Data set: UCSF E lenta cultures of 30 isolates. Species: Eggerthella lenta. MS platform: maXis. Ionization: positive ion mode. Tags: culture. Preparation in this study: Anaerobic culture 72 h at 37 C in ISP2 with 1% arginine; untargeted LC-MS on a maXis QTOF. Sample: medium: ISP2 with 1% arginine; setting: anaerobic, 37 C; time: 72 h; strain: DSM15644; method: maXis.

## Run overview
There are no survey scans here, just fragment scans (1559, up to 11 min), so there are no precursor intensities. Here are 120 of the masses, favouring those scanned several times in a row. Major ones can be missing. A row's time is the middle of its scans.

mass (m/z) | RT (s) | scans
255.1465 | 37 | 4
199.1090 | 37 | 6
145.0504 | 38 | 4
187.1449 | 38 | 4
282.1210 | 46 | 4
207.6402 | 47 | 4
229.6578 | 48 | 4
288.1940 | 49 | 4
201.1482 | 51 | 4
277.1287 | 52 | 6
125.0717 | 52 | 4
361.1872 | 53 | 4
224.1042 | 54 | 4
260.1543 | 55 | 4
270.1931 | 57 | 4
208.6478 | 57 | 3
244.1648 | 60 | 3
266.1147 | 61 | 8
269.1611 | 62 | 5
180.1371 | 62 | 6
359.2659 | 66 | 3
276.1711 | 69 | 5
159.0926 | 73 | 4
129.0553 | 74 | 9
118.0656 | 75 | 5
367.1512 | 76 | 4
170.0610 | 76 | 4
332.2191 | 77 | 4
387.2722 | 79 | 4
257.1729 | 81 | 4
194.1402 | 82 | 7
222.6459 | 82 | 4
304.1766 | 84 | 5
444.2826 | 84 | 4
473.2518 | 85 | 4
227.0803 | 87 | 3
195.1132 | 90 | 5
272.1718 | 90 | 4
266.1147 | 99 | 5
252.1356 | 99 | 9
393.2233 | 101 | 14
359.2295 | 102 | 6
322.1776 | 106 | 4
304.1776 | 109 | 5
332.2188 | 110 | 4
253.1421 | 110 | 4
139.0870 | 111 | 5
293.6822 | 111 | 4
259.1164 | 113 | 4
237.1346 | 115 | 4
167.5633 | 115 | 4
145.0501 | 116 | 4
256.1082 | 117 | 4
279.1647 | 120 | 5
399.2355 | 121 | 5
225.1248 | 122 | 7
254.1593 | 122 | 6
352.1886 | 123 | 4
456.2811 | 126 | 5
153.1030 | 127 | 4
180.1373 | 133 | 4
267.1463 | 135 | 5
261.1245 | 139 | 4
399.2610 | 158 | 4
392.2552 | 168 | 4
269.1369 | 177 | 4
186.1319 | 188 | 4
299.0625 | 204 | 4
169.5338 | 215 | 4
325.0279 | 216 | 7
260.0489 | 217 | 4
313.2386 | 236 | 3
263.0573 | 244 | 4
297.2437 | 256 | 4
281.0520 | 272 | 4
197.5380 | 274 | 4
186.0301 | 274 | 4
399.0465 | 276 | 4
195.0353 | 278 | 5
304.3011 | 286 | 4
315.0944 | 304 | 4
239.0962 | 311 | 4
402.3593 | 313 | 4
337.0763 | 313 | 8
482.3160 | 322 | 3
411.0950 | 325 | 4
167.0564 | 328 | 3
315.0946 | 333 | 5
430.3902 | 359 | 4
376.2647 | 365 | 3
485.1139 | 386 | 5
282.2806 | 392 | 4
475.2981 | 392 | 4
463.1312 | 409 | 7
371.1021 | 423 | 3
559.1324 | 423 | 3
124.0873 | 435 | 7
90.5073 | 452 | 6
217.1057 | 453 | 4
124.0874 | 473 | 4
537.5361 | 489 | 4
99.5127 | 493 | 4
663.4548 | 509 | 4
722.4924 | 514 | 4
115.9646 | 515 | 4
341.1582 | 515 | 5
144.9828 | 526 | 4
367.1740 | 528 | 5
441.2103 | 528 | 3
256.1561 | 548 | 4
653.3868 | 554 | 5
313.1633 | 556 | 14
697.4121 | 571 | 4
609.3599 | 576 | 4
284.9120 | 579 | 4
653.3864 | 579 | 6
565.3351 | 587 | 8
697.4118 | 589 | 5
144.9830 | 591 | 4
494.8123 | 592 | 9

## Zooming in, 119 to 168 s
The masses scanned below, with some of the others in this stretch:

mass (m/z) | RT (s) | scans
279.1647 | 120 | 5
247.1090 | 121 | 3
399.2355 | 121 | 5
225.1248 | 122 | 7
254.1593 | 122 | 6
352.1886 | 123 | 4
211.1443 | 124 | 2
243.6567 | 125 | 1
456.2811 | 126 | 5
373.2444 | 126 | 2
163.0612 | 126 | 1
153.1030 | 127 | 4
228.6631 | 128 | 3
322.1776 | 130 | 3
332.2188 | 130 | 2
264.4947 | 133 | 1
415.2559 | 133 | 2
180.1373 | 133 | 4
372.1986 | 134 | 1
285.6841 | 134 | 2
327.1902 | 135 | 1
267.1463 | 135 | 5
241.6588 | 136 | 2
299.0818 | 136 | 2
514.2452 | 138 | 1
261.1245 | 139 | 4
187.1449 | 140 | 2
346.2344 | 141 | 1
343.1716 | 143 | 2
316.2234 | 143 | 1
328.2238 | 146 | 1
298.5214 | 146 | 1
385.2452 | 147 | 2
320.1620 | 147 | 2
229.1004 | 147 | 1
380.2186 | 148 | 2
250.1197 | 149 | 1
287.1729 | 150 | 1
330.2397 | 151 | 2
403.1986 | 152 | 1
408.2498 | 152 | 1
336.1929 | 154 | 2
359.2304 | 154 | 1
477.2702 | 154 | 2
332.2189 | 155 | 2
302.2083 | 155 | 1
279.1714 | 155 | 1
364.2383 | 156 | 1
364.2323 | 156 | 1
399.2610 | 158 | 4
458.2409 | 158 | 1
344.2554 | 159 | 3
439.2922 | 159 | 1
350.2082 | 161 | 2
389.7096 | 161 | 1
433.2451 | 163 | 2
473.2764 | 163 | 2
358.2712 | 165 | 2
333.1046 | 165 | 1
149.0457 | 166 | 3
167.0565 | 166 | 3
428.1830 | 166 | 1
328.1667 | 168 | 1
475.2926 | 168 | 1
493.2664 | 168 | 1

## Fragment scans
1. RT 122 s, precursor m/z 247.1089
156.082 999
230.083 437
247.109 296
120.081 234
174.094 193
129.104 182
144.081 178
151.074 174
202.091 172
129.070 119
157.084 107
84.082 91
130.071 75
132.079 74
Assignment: The ion is C13H15N2O3+. A better scan would help confirm this.

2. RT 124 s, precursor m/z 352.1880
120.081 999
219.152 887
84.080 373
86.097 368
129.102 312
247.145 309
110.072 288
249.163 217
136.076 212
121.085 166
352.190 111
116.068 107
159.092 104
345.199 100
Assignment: C17H26N3O5+; most likely C17H25N3O5 as [M+H]+. No structure assigned. Estimated probability 0.79.
Structure candidates for C17H25N3O5 [M+H]+, most likely first:
- Phe-Val-Ser, CC(C)C(NC(=O)C(N)Cc1ccccc1)C(=O)NC(CO)C(=O)O 0.20
- Phe-Ser-Val, CC(C)C(NC(=O)C(CO)NC(=O)C(N)Cc1ccccc1)C(=O)O 0.07
- Val-Phe-Ser, CC(C)C(N)C(=O)NC(Cc1ccccc1)C(=O)NC(CO)C(=O)O 0.05
- CCCC(NC(=O)C(N)Cc1ccccc1)C(=O)NC(CO)C(=O)O (in silico) 0.03
- something else 0.65
Peak formulas, by exact mass:
- m/z 84.080 C5H10N+
- m/z 86.097 C5H12N+
- m/z 110.072 C5H8N3+
- m/z 120.081 C8H10N+
- m/z 129.102 C6H13N2O+
- m/z 136.076 C8H10NO+
- m/z 159.092 C10H11N2+
- m/z 247.145 C14H19N2O2+
- m/z 352.190 C17H26N3O5+ (precursor)

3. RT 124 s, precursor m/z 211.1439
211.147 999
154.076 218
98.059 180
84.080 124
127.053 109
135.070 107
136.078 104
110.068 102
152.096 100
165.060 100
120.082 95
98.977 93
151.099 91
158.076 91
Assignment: Low-mass fragments fit 120.082 C8H10N+, 84.080 C5H10N+. No confident formula. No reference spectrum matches.

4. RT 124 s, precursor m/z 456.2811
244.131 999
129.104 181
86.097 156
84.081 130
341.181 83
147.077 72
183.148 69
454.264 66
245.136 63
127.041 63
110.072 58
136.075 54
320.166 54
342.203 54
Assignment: C21H38N5O6+; most likely C21H37N5O6 as [M+H]+. No structure assigned. A better scan would help confirm this. Estimated probability 0.89.
Peak formulas, by exact mass:
- m/z 84.081 C5H10N+
- m/z 86.097 C5H12N+
- m/z 110.072 C5H8N3+
- m/z 147.077 C5H11N2O3+
- m/z 244.131 C10H18N3O4+
- m/z 341.181 C15H25N4O5+
- m/z 342.203 C16H28N3O5+

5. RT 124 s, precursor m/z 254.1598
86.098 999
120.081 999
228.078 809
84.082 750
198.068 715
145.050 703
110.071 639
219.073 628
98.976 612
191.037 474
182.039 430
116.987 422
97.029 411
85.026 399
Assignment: Best ion formula, uncertain: C10H24NO6+. Another ion of the same compound would help confirm this. Much of the strong signal is not assigned to this ion.

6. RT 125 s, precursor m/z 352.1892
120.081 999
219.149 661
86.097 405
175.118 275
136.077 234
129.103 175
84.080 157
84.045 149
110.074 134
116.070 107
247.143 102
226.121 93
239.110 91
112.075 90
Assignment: C17H26N3O5+; most likely C17H25N3O5 as [M+H]+. No structure assigned. A better scan would help confirm this. Estimated probability 0.77.
Structure candidates for C17H25N3O5 [M+H]+, most likely first:
- Phe-Val-Ser, CC(C)C(NC(=O)C(N)Cc1ccccc1)C(=O)NC(CO)C(=O)O 0.16
- Phe-Ser-Val, CC(C)C(NC(=O)C(CO)NC(=O)C(N)Cc1ccccc1)C(=O)O 0.09
- Val-Phe-Ser, CC(C)C(N)C(=O)NC(Cc1ccccc1)C(=O)NC(CO)C(=O)O 0.04
- something else 0.71
Peak formulas, by exact mass:
- m/z 84.045 C4H6NO+
- m/z 84.080 C5H10N+
- m/z 86.097 C5H12N+
- m/z 112.075 C6H10NO+
- m/z 120.081 C8H10N+
- m/z 129.103 C6H13N2O+
- m/z 136.077 C8H10NO+
- m/z 219.149 C13H19N2O+
- m/z 247.143 C14H19N2O2+

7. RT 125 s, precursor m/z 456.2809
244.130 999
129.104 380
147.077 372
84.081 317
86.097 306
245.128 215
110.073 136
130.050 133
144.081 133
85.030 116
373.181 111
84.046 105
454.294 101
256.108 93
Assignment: C21H38N5O6+; most likely C21H37N5O6 as [M+H]+. No structure assigned. A better scan would help confirm this. Estimated probability 0.90.
Peak formulas, by exact mass:
- m/z 84.046 C4H6NO+
- m/z 84.081 C5H10N+
- m/z 86.097 C5H12N+
- m/z 130.050 C5H8NO3+
- m/z 144.081 C10H10N+
- m/z 147.077 C5H11N2O3+
- m/z 244.130 C10H18N3O4+
- m/z 245.128 C14H17N2O2+

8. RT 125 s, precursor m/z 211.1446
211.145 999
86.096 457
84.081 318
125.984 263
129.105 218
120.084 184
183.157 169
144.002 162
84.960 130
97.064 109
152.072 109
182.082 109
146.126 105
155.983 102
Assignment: Best ion formula, uncertain: C11H19N2O2+.

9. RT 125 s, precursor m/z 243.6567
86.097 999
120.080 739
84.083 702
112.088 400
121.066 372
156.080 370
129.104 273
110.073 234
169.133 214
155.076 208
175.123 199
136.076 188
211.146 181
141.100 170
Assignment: No confident formula. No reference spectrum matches.

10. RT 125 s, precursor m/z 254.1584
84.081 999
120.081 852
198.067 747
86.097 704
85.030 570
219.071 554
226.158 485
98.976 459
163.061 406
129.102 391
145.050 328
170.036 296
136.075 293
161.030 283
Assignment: Low-mass fragments fit 120.081 C8H10N+, 86.097 C5H12N+, 84.081 C5H10N+. No confident formula. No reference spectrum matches.

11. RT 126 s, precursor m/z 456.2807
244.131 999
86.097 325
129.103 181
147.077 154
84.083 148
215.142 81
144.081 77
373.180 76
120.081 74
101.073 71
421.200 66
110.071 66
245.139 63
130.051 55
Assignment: C21H38N5O6+; most likely C21H37N5O6 as [M+H]+. No structure assigned. A better scan would help confirm this. Estimated probability 0.84.
Peak formulas, by exact mass:
- m/z 86.097 C5H12N+
- m/z 110.071 C5H8N3+
- m/z 120.081 C8H10N+
- m/z 129.103 C6H13N2O+
- m/z 130.051 C5H8NO3+
- m/z 144.081 C10H10N+
- m/z 147.077 C5H11N2O3+

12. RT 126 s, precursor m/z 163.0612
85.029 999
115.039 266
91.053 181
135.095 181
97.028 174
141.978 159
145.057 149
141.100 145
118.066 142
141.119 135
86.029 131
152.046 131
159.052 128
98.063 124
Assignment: Best ion formula, uncertain: C6H11O5+. Much of the strong signal is not assigned to this ion.

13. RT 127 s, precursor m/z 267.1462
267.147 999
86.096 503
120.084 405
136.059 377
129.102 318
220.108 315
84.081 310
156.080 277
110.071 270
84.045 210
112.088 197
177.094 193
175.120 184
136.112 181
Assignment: Best ion formula, uncertain: C12H19N4O3+. A better scan would help confirm this. Estimated probability 0.75.
Peak formulas, by exact mass:
- m/z 84.045 C4H6NO+
- m/z 84.081 C5H10N+
- m/z 86.096 C5H12N+
- m/z 110.071 C5H8N3+
- m/z 129.102 C6H13N2O+
- m/z 136.112 C9H14N+
- m/z 175.120 C6H15N4O2+
- m/z 220.108 C11H14N3O2+
- m/z 267.147 C12H19N4O3+ (precursor)

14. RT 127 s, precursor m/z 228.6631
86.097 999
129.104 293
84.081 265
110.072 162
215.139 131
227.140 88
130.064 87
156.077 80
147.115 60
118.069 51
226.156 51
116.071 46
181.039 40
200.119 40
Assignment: No confident formula. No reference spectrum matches.

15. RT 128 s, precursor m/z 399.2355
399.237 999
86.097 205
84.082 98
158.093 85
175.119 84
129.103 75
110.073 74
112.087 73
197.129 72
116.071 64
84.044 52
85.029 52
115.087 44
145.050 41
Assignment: Best ion formula, uncertain: C17H31N6O5+. Estimated probability 0.53.
Peak formulas, by exact mass:
- m/z 84.044 C4H6NO+
- m/z 85.029 C4H5O2+
- m/z 86.097 C5H12N+
- m/z 112.087 C5H10N3+
- m/z 115.087 C5H11N2O+
- m/z 116.071 C5H10NO2+
- m/z 129.103 C6H13N2O+
- m/z 145.050 C6H9O4+
- m/z 158.093 C6H12N3O2+
- m/z 175.119 C6H15N4O2+
- m/z 197.129 C10H17N2O2+
- m/z 399.237 C17H31N6O5+ (precursor)

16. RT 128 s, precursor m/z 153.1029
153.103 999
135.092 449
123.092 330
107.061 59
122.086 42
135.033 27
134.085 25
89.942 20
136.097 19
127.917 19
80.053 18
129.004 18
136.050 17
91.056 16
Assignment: The ion is C8H13N2O+. A better scan would help confirm this. Estimated probability 0.98.
Peak formulas, by exact mass:
- m/z 107.061 C6H7N2+
- m/z 123.092 C7H11N2+
- m/z 135.092 C8H11N2+
- m/z 153.103 C8H13N2O+ (precursor)

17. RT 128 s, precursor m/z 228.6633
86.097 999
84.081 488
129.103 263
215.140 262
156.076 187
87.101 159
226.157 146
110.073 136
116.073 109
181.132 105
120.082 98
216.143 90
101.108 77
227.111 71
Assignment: No confident formula. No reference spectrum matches.

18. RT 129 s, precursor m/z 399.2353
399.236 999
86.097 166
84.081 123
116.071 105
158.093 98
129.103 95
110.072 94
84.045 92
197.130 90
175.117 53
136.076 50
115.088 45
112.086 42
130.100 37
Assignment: Best ion formula, uncertain: C17H31N6O5+. Estimated probability 0.53.
Peak formulas, by exact mass:
- m/z 84.045 C4H6NO+
- m/z 84.081 C5H10N+
- m/z 86.097 C5H12N+
- m/z 110.072 C5H8N3+
- m/z 112.086 C5H10N3+
- m/z 115.088 C5H11N2O+
- m/z 116.071 C5H10NO2+
- m/z 129.103 C6H13N2O+
- m/z 136.076 C8H10NO+
- m/z 158.093 C6H12N3O2+
- m/z 197.130 C10H17N2O2+
- m/z 399.236 C17H31N6O5+ (precursor)

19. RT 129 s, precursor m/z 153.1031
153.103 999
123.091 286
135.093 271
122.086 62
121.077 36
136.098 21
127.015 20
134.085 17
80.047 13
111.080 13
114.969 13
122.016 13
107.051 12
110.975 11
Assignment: The ion is C8H13N2O+. A better scan would help confirm this.

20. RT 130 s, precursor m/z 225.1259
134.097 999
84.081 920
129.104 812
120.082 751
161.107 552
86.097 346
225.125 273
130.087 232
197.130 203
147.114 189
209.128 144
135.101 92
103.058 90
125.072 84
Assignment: C11H17N2O3+; most likely C11H16N2O3 as [M+H]+. No structure assigned. Estimated probability 0.72.
Peak formulas, by exact mass:
- m/z 84.081 C5H10N+
- m/z 86.097 C5H12N+
- m/z 120.082 C8H10N+
- m/z 125.072 C6H9N2O+
- m/z 130.087 C6H12NO2+
- m/z 134.097 C9H12N+
- m/z 161.107 C10H13N2+
- m/z 197.130 C10H17N2O2+
- m/z 225.125 C11H17N2O3+ (precursor)

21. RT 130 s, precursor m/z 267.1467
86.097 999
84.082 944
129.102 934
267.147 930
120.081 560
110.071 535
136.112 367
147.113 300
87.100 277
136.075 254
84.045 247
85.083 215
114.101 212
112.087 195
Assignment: Best ion formula, uncertain: C12H19N4O3+. A better scan would help confirm this. Estimated probability 0.71.
Peak formulas, by exact mass:
- m/z 84.045 C4H6NO+
- m/z 84.082 C5H10N+
- m/z 86.097 C5H12N+
- m/z 110.071 C5H8N3+
- m/z 112.087 C5H10N3+
- m/z 120.081 C8H10N+
- m/z 129.102 C6H13N2O+
- m/z 136.075 C8H10NO+
- m/z 136.112 C9H14N+
- m/z 147.113 C6H15N2O2+
- m/z 267.147 C12H19N4O3+ (precursor)

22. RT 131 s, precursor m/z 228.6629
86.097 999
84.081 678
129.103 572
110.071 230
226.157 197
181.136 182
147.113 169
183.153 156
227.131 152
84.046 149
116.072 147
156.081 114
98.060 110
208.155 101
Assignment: No confident formula. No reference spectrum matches.

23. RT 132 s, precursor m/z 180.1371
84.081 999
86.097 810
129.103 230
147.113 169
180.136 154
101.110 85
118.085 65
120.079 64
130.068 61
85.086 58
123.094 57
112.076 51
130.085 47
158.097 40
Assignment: Low-mass fragments fit 112.076 C6H10NO+, 86.097 C5H12N+, 84.081 C5H10N+. No confident formula. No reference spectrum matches.

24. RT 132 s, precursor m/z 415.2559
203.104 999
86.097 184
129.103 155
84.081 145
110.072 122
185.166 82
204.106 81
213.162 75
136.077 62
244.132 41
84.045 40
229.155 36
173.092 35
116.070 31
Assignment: Best ion formula, uncertain: C19H35N4O6+. A better scan would help confirm this. Estimated probability 0.77.
Peak formulas, by exact mass:
- m/z 84.081 C5H10N+
- m/z 86.097 C5H12N+
- m/z 110.072 C5H8N3+
- m/z 129.103 C6H13N2O+
- m/z 185.166 C10H21N2O+
- m/z 203.104 C8H15N2O4+

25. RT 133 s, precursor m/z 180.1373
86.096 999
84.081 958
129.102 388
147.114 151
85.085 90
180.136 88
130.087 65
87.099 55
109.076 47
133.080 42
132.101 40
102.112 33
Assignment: Low-mass fragments fit 86.096 C5H12N+, 84.081 C5H10N+. No confident formula. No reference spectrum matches.

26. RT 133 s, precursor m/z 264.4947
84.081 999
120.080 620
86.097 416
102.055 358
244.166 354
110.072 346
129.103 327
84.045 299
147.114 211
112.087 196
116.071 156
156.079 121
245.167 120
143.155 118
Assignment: No confident formula. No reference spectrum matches.

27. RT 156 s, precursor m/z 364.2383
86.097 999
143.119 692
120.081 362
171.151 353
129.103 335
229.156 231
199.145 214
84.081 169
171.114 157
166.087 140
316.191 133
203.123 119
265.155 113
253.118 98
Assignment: Low-mass fragments fit 171.151 C9H19N2O+, 143.119 C7H15N2O+, 129.103 C6H13N2O+, 120.081 C8H10N+, 86.097 C5H12N+, 84.081 C5H10N+. No confident formula. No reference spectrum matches.

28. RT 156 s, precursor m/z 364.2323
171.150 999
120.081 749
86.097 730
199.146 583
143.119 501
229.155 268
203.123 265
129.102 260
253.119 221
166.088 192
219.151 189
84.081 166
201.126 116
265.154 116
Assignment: Low-mass fragments fit 171.150 C9H19N2O+, 143.119 C7H15N2O+, 120.081 C8H10N+, 86.097 C5H12N+, 84.081 C5H10N+. No confident formula. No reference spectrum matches.

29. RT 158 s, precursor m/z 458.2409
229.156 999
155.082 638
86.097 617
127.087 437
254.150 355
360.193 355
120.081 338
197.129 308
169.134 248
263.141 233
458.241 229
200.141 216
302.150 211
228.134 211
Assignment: C23H32N5O5+; most likely C23H31N5O5 as [M+H]+. No structure assigned. Estimated probability 0.71.
Peak formulas, by exact mass:
- m/z 86.097 C5H12N+
- m/z 120.081 C8H10N+
- m/z 127.087 C6H11N2O+
- m/z 155.082 C7H11N2O2+
- m/z 169.134 C9H17N2O+
- m/z 197.129 C10H17N2O2+
- m/z 200.141 C9H18N3O2+
- m/z 228.134 C10H18N3O3+
- m/z 229.156 C11H21N2O3+
- m/z 254.150 C12H20N3O3+
- m/z 263.141 C17H17N3+•
- m/z 302.150 C16H20N3O3+
- m/z 360.193 C19H26N3O4+
- m/z 458.241 C23H32N5O5+ (precursor)

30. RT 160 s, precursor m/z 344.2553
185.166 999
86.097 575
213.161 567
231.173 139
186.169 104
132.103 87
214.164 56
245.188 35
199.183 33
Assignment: [M+H]+ of C17H33N3O4; a weak lead is Ile-Val-Leu, CCC(C)C(N)C(=O)NC(C(=O)NC(CC(C)C)C(=O)O)C(C)C or something close to it. Estimated probability 0.51.
Peak formulas, by exact mass:
- m/z 86.097 C5H12N+
- m/z 132.103 C6H14NO2+
- m/z 185.166 C10H21N2O+
- m/z 213.161 C11H21N2O2+
- m/z 231.173 C14H21N3+•

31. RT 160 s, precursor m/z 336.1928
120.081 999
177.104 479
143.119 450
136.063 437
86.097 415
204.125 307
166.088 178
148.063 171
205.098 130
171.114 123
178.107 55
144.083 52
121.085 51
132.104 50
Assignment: C17H26N3O4+; most likely C17H25N3O4 as [M+H]+. No structure assigned. A better scan would help confirm this. Estimated probability 0.88.
Structure candidates for C17H25N3O4 [M+H]+, most likely first:
- Gly-Leu-Phe, CC(C)CC(NC(=O)CN)C(=O)NC(Cc1ccccc1)C(=O)O 0.16
- Gly-Ile-Phe, CCC(C)C(NC(=O)CN)C(=O)NC(Cc1ccccc1)C(=O)O 0.05
- Leu-Gly-Phe, CC(C)CC(N)C(=O)NCC(=O)NC(Cc1ccccc1)C(=O)O 0.03
- something else 0.76
Peak formulas, by exact mass:
- m/z 86.097 C5H12N+
- m/z 120.081 C8H10N+
- m/z 136.063 C7H8N2O+•
- m/z 148.063 C8H8N2O+•
- m/z 171.114 C8H15N2O2+
- m/z 204.125 C12H16N2O+•
- m/z 205.098 C11H13N2O2+

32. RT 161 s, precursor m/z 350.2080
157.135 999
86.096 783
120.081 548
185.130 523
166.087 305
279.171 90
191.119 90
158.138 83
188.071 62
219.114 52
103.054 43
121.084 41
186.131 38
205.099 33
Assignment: [M+H]+ of C18H27N3O4; a weak lead is Ala-Leu-Phe, CC(C)CC(NC(=O)C(C)N)C(=O)NC(Cc1ccccc1)C(=O)O or something close to it. Estimated probability 0.53.
Structure candidates for C18H27N3O4 [M+H]+, most likely first:
- Ala-Leu-Phe, CC(C)CC(NC(=O)C(C)N)C(=O)NC(Cc1ccccc1)C(=O)O 0.40
- Ala-Ile-Phe, CCC(C)C(NC(=O)C(C)N)C(=O)NC(Cc1ccccc1)C(=O)O 0.04
- Ala-Phe-Leu, CC(C)CC(NC(=O)C(Cc1ccccc1)NC(=O)C(C)N)C(=O)O 0.03
- something else 0.53
Peak formulas, by exact mass:
- m/z 86.096 C5H12N+
- m/z 103.054 C8H7+
- m/z 120.081 C8H10N+
- m/z 157.135 C8H17N2O+
- m/z 166.087 C9H12NO2+
- m/z 185.130 C9H17N2O2+
- m/z 188.071 C11H10NO2+
- m/z 191.119 C11H15N2O+
- m/z 219.114 C12H15N2O2+
- m/z 279.171 C15H23N2O3+

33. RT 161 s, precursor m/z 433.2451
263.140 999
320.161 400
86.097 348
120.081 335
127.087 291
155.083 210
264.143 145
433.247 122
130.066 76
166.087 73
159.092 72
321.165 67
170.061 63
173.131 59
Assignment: C22H33N4O5+; most likely C22H32N4O5 as [M+H]+. No structure assigned. A better scan would help confirm this. Estimated probability 0.73.
Peak formulas, by exact mass:
- m/z 86.097 C5H12N+
- m/z 120.081 C8H10N+
- m/z 127.087 C6H11N2O+
- m/z 130.066 C9H8N+
- m/z 159.092 C10H11N2+
- m/z 166.087 C9H12NO2+
- m/z 170.061 C11H8NO+
- m/z 263.140 C14H19N2O3+
- m/z 320.161 C16H22N3O4+
- m/z 433.247 C22H33N4O5+ (precursor)

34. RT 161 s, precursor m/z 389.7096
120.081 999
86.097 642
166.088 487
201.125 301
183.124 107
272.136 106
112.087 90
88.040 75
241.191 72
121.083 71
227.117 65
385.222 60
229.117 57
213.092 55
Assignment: Low-mass fragments fit 166.088 C9H12NO2+, 120.081 C8H10N+, 88.040 C3H6NO2+, 86.097 C5H12N+. No confident formula. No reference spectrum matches.

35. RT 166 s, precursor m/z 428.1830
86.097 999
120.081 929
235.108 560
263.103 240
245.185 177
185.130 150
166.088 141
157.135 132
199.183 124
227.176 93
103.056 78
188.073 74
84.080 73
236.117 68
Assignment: [M+H]+ of C22H25N3O6; a weak lead is Asp-Phe-Phe, NC(CC(=O)O)C(=O)NC(Cc1ccccc1)C(=O)NC(Cc1ccccc1)C(=O)O or something close to it. Estimated probability 0.51.
Peak formulas, by exact mass:
- m/z 84.080 C5H10N+
- m/z 86.097 C5H12N+
- m/z 120.081 C8H10N+
- m/z 235.108 C12H15N2O3+
- m/z 263.103 C13H15N2O4+

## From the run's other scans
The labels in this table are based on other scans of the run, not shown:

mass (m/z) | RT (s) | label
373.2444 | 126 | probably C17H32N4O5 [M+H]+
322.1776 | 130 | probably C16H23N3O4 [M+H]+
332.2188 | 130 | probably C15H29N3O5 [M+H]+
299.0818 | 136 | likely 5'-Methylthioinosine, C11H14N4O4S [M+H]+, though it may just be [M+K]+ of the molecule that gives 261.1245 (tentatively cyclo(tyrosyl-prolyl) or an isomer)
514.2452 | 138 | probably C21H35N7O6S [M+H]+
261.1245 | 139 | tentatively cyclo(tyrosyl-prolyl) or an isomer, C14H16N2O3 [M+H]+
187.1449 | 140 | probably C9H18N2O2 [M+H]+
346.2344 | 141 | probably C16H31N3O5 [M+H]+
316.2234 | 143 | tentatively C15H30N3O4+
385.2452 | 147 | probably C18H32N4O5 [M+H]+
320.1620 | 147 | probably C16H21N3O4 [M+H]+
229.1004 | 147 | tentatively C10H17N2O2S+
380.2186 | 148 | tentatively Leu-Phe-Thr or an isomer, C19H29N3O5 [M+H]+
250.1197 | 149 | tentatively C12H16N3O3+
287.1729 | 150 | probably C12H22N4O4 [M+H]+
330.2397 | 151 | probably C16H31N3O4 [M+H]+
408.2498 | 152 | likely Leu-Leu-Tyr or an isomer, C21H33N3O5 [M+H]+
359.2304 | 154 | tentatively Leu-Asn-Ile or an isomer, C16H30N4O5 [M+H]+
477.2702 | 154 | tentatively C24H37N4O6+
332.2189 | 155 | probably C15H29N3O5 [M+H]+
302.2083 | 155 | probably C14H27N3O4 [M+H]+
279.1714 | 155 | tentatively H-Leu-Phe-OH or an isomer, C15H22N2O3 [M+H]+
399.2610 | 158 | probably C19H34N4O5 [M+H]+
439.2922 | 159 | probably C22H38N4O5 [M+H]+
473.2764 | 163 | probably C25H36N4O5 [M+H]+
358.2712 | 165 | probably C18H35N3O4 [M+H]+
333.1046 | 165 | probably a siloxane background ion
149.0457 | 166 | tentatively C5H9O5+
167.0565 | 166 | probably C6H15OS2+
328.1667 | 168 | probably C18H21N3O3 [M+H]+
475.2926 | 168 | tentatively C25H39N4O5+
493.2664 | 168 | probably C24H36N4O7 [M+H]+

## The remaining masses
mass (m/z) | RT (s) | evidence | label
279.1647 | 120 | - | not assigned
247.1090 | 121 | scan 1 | probably C13H15N2O3+
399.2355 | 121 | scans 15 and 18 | tentatively C17H31N6O5+
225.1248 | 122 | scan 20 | probably C11H16N2O3 [M+H]+
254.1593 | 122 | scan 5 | tentatively C10H24NO6+ (the spectrum may be mixed)
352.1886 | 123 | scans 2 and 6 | probably C17H25N3O5 [M+H]+
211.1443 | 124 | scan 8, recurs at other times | tentatively C11H19N2O2+ (perhaps background, or a peak's tail)
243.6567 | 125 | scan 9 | not assigned
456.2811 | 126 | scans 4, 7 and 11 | probably C21H37N5O6 [M+H]+
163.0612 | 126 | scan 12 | tentatively C6H11O5+ (the spectrum may be mixed)
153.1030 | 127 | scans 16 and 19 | probably C8H13N2O+
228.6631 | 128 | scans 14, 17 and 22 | not assigned
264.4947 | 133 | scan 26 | not assigned
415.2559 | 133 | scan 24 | tentatively C19H35N4O6+
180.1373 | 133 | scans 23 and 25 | not assigned
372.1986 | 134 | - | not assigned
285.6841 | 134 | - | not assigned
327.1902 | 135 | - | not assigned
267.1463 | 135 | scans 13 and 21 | tentatively C12H19N4O3+
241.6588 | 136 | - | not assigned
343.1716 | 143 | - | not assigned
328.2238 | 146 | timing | probably [M+H-H2O]+ of the molecule that gives 346.2344 (C16H31N3O5)
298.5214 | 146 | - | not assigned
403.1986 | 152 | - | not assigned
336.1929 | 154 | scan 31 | probably C17H25N3O4 [M+H]+
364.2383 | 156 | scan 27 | not assigned
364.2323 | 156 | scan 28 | not assigned
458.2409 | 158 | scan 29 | probably C23H31N5O5 [M+H]+
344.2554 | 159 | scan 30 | tentatively Ile-Val-Leu or an isomer, C17H33N3O4 [M+H]+
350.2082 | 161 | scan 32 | tentatively Ala-Leu-Phe or an isomer, C18H27N3O4 [M+H]+
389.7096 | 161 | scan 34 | not assigned
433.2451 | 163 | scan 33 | probably C22H32N4O5 [M+H]+
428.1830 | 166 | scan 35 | tentatively Asp-Phe-Phe or an isomer, C22H25N3O6 [M+H]+

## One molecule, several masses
- At 141 s, 2 masses probably come from one molecule, C16H31N3O5: 346.2344 [M+H]+ and 328.2238 [M+H-H2O]+.